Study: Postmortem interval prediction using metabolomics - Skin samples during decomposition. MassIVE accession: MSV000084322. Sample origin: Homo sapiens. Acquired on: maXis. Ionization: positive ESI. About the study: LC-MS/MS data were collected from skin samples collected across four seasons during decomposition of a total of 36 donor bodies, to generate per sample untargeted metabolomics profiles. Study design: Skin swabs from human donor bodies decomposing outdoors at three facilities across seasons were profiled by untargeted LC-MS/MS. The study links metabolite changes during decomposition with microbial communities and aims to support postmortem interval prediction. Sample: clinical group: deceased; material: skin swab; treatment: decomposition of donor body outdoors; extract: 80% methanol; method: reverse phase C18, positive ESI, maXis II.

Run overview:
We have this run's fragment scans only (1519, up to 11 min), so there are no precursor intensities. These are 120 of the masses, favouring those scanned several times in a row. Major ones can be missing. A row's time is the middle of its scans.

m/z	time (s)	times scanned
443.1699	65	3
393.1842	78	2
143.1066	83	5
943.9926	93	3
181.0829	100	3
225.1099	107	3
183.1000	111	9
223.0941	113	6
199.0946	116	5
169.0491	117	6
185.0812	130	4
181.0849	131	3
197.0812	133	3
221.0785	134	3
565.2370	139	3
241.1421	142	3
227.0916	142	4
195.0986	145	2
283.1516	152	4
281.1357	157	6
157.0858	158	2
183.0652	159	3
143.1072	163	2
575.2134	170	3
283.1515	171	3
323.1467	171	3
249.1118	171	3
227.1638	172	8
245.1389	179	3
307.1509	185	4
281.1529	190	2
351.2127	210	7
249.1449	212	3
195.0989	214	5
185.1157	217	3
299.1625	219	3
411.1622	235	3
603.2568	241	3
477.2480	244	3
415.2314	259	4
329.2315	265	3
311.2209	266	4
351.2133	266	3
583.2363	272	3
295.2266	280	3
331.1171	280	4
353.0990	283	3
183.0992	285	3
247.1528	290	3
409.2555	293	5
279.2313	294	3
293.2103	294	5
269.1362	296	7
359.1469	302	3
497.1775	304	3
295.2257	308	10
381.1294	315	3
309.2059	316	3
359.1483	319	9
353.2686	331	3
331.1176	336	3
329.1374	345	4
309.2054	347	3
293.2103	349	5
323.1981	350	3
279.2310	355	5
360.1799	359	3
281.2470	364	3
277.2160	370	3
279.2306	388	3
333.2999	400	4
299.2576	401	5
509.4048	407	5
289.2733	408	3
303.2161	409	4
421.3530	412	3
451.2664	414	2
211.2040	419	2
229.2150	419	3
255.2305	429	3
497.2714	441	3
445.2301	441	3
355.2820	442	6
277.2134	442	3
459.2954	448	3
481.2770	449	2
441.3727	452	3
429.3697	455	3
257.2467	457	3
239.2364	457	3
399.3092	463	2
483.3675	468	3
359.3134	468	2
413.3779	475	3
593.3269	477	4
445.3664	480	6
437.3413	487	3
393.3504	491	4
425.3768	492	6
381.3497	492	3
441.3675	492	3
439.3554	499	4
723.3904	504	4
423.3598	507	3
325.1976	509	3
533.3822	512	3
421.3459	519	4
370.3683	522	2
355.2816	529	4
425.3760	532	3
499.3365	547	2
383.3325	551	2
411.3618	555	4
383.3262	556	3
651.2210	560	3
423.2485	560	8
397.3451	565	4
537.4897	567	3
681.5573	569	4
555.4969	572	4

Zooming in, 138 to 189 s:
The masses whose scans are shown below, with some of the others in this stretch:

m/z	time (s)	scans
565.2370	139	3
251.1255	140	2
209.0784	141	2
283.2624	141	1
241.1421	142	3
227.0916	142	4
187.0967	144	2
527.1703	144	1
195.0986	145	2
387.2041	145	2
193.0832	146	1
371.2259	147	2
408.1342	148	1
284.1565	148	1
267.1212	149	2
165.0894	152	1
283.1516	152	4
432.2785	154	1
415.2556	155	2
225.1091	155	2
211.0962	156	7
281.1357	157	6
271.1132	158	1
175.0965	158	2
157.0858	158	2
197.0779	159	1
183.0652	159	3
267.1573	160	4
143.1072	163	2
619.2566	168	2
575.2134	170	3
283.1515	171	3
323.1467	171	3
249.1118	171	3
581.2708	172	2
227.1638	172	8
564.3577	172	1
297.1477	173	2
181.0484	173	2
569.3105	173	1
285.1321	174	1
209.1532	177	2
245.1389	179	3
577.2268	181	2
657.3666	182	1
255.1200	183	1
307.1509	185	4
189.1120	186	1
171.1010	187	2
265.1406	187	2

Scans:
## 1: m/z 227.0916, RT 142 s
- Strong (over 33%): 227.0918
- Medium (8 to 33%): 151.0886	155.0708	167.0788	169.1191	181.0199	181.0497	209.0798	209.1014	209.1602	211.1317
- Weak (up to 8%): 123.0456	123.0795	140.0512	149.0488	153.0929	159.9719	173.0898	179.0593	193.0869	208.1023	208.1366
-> Best ion formula, uncertain: C11H15O5+.

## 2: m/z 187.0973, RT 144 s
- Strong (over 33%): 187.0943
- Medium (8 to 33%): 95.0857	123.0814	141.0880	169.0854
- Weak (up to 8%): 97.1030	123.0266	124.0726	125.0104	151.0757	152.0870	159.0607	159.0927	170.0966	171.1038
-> Neutral losses: 2 H2O to 151.0757, CH2O2 + H2O to 123.0814. Ranked ion formulas (unconfirmed): C9H15O4+, score 0.86. Top candidate: [M+H]+ of C9H14O4. If C9H15O4+: assigned ions: 169.0854 C9H13O3+, 151.0757 C9H11O2+, 123.0814 C8H11O+, 97.1030 C7H13+, 95.0857 C7H11+. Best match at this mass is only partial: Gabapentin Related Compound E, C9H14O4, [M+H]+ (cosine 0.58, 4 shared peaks).

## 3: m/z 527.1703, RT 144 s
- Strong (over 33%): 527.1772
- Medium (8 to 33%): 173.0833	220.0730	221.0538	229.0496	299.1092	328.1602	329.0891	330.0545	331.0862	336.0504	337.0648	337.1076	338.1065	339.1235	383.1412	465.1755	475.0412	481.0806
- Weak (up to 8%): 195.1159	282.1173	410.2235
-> Best ion formula, uncertain: C22H32NaO13+. This ion alone may not settle the call.
Peak assignments:
- m/z 527.1772 C22H32NaO13+ (precursor)
- m/z 465.1755 C21H30NaO10+ (CH2O3 lost)
- m/z 331.0862 C10H19O12+
- m/z 329.0891 C14H17O9+
- m/z 299.1092 C12H20NaO7+

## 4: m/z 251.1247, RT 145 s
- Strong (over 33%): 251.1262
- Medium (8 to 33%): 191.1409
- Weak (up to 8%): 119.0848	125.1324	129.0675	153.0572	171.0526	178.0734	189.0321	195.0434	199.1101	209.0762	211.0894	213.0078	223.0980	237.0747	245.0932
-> Best ion formula, uncertain: C12H20NaO4+. This ion alone may not settle the call.

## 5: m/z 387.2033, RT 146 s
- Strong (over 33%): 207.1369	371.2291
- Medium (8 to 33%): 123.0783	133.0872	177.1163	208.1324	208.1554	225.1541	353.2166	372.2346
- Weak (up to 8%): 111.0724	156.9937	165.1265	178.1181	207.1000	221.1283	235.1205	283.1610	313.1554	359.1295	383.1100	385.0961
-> Best ion formula, uncertain: C19H31O8+. A better scan would help confirm this. Some main peaks are unassigned, so the spectrum may be mixed.

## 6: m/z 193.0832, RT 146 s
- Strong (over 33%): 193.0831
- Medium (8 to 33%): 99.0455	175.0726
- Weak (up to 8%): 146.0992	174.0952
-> Best ion formula, uncertain: C9H14NaO3+.
Peak assignments:
- m/z 193.0831 C9H14NaO3+ (precursor)
- m/z 175.0726 C9H12NaO2+ (H2O lost)
- m/z 99.0455 C5H7O2+ (C4H7NaO lost)

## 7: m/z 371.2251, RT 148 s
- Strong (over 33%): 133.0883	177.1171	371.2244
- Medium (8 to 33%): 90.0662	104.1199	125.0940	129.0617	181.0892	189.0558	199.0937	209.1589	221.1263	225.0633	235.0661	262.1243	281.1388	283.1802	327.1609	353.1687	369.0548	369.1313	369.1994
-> Composition C16H35O9+; not identified further. A better scan would help confirm this. Some main peaks are unassigned, so the spectrum may be mixed.

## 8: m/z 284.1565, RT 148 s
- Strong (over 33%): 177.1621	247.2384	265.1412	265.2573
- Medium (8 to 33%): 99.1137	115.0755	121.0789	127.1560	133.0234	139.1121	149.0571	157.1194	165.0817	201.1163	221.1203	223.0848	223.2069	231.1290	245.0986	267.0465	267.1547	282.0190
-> Best ion formula, uncertain: C15H23O5+. The selected precursor is its M+1 isotope peak.

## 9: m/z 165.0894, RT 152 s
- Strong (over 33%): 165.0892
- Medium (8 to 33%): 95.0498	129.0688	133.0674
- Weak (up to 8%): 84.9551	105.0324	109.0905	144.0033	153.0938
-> Best ion formula, uncertain: C10H13O2+. A better scan would help confirm this.

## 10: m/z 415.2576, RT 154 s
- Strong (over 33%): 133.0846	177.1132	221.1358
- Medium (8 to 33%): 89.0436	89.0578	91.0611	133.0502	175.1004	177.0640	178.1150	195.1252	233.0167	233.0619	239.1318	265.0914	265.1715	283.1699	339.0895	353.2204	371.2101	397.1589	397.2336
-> Composition C18H39O10+; not identified further. A better scan would help confirm this.

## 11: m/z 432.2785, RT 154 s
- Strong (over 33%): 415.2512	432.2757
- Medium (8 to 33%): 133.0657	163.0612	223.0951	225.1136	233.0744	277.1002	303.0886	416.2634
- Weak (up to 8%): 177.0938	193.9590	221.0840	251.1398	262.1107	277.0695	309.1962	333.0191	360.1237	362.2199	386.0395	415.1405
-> Tentatively Nonaethylene glycol, OCCOCCOCCOCCOCCOCCOCCOCCOCCO (C18H38O10, [M+NH4]+). A better scan would help confirm this.
Candidates for C18H38O10 [M+NH4]+, with the chance of each:
- Nonaethylene glycol, OCCOCCOCCOCCOCCOCCOCCOCCOCCO: 0.61
- something else: 0.39
Peak assignments:
- m/z 432.2757 C18H42NO10+ (precursor)
- m/z 415.2512 C18H39O10+ (NH3 lost)
- m/z 362.2199 C17H32NO7+
- m/z 225.1136 C12H17O4+
- m/z 223.0951 C12H15O4+
- m/z 163.0612 C6H11O5+
- m/z 133.0657 C9H9O+

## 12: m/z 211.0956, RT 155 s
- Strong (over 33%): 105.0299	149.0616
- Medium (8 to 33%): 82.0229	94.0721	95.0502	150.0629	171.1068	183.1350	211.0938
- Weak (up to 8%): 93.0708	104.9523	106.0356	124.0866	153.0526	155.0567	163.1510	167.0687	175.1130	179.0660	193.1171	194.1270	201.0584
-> [M+H]+ of C11H14O4, probably 2-(2-Hydroxyethoxy)ethyl benzoate, O=C(OCCOCCO)c1ccccc1. Likely class: Benzene and substituted derivatives. A better scan would help confirm this.
Candidates for C11H14O4 [M+H]+, with the chance of each:
- 2-(2-Hydroxyethoxy)ethyl benzoate, O=C(OCCOCCO)c1ccccc1: 0.71
- something else: 0.29
Peak assignments:
- m/z 167.0687 C9H11O3+ (C2H4O lost)
- m/z 149.0616 C9H9O2+ (piece *CCOC(=O)c1ccccc1)
- m/z 95.0502 C6H7O+
- m/z 93.0708 C7H9+

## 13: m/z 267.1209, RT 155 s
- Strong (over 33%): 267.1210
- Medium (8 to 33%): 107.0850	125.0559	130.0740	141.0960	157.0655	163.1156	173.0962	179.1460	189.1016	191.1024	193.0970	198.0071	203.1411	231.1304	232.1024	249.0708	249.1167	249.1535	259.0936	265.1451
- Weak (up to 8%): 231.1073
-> Best ion formula, uncertain: C14H19O5+. A better scan would help confirm this.

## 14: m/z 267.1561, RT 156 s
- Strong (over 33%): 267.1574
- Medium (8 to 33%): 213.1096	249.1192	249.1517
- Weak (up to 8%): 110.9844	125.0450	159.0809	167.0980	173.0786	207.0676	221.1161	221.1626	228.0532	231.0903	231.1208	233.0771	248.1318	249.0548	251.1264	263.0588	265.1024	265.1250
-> Best ion formula, uncertain: C15H23O4+. A better scan would help confirm this.

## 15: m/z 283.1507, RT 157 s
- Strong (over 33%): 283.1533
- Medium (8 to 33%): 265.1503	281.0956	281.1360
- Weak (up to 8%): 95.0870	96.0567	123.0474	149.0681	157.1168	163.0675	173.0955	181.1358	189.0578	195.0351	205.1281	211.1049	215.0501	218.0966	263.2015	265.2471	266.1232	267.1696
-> Best ion formula, uncertain: C15H23O5+. A better scan would help confirm this.

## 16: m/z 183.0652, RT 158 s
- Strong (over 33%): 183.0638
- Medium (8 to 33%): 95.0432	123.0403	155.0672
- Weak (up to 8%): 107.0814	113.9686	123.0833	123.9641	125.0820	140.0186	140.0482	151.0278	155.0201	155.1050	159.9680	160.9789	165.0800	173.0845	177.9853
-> Best ion formula, uncertain: C9H11O4+.

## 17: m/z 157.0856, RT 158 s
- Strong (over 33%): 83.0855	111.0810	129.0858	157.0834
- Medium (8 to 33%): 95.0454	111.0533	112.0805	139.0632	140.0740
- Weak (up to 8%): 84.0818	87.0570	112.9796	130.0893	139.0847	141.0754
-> Likely formula C8H12O3 ([M+H]+, ion C8H13O3+). A better scan would help confirm this.
Peak assignments:
- m/z 111.0810 C7H11O+ (CH2O2 lost)
- m/z 83.0855 C6H11+ (C2H2O3 lost)

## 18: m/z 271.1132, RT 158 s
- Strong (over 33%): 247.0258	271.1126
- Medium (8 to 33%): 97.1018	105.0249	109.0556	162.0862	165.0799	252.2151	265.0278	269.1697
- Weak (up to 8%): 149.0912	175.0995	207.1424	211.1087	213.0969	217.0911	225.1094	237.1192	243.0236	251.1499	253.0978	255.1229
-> Composition C11H20NaO6+; not identified further. This ion alone may not settle the call.

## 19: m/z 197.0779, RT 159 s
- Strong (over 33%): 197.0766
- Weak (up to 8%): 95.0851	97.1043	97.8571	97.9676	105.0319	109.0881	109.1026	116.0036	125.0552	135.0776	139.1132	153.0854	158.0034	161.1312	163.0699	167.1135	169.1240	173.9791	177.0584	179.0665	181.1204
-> Neutral losses: H2O to 179.0665. Small ions: 109.1026 C8H13+.

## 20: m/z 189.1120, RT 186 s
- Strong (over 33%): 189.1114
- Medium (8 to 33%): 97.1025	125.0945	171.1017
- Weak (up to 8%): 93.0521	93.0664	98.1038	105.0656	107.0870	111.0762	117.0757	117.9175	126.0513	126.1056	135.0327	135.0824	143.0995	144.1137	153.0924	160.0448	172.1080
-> Neutral formula C9H16O4 ([M+H]+); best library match Azelaic acid, SMILES C(=O)(O)CCCCCCCC(=O)O. In shorthand, FA 9:1;O2. Compound class: Fatty Acyls.
Peak assignments:
- m/z 189.1114 C9H17O4+ (precursor)
- m/z 171.1017 C9H15O3+ (H2O lost)
- m/z 153.0924 C9H13O2+ (2 H2O lost)
- m/z 125.0945 C8H13O+ (CH2O2 + H2O lost)
- m/z 107.0870 C8H11+
- m/z 97.1025 C7H13+ (C2H4O4 lost)

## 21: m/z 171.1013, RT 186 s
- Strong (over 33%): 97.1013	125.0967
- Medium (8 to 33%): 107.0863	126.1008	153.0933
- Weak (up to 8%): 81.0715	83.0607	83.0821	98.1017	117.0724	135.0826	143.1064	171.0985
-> Elutes with scan 20, and together they fit one molecule, C9H16O4, as [M+H]+ there and [M+H-H2O]+ here. That would make the ion C9H15O3+.
Peak assignments:
- m/z 143.1064 C8H15O2+ (CO lost)
- m/z 125.0967 C8H13O+ (CH2O2 lost)
- m/z 107.0863 C8H11+ (CH2O2 + H2O lost)
- m/z 97.1013 C7H13+ (C2H2O3 lost)
- m/z 81.0715 C6H9+ (C3H6O3 lost)

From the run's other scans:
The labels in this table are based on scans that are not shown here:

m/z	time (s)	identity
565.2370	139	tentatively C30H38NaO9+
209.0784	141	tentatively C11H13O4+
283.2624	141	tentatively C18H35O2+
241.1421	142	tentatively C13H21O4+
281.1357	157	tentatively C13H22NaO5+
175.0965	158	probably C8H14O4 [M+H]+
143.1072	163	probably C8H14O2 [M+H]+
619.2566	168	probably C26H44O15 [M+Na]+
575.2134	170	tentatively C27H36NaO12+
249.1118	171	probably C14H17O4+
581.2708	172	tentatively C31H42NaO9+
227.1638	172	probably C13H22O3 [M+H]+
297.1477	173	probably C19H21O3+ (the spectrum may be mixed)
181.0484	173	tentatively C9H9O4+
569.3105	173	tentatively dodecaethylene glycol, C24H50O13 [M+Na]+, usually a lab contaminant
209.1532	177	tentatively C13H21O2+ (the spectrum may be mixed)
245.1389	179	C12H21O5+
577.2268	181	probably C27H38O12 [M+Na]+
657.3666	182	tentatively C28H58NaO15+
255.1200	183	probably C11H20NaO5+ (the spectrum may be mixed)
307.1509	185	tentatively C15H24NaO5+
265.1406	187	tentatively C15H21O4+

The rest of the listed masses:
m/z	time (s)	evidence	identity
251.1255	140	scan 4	tentatively C12H20NaO4+
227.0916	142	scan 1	tentatively C11H15O5+
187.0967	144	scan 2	not assigned
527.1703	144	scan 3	tentatively C22H32NaO13+
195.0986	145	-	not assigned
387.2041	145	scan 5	tentatively C19H31O8+ (the spectrum may be mixed)
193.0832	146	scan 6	tentatively C9H14NaO3+
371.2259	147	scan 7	probably C16H35O9+ (the spectrum may be mixed)
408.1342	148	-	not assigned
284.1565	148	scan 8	perhaps an isotope peak of C15H23O5+
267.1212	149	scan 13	tentatively C14H19O5+
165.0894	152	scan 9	tentatively C10H13O2+
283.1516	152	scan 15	tentatively C15H23O5+
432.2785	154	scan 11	tentatively Nonaethylene glycol, C18H38O10 [M+NH4]+, usually a lab contaminant
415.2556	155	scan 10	probably C18H39O10+
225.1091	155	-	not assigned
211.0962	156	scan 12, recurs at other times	likely 2-(2-Hydroxyethoxy)ethyl benzoate, C11H14O4 [M+H]+, usually a lab contaminant (perhaps background, or a peak's tail)
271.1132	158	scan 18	probably C11H20NaO6+
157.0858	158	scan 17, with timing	probably [M+H-H2O]+ of the molecule that gives 175.0965 (C8H14O4)
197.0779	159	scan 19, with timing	probably [M+Na]+ of the molecule that gives 175.0965 (C8H14O4)
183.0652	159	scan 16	tentatively C9H11O4+
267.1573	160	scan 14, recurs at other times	tentatively C15H23O4+ (perhaps background, or a peak's tail)
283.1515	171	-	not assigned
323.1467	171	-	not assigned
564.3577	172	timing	probably [M+NH4]+ of the molecule that gives 569.3105 (tentatively dodecaethylene glycol), usually a lab contaminant
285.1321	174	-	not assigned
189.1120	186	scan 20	putatively Azelaic acid, C9H16O4 [M+H]+
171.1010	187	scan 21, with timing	probably [M+H-H2O]+ of the molecule that gives 189.1120 (putatively Azelaic acid)

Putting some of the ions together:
- At 158 s, 3 masses probably come from one molecule, C8H14O4: 175.0965 [M+H]+, 197.0779 [M+Na]+ and 157.0858 [M+H-H2O]+.
- At 173 s, 2 masses probably come from one molecule, tentatively dodecaethylene glycol (C24H50O13), usually a lab contaminant: 569.3105 [M+Na]+ and 564.3577 [M+NH4]+.
- At 186 s, 2 masses probably come from one molecule, putatively Azelaic acid (C9H16O4): 189.1120 [M+H]+ and 171.1010 [M+H-H2O]+.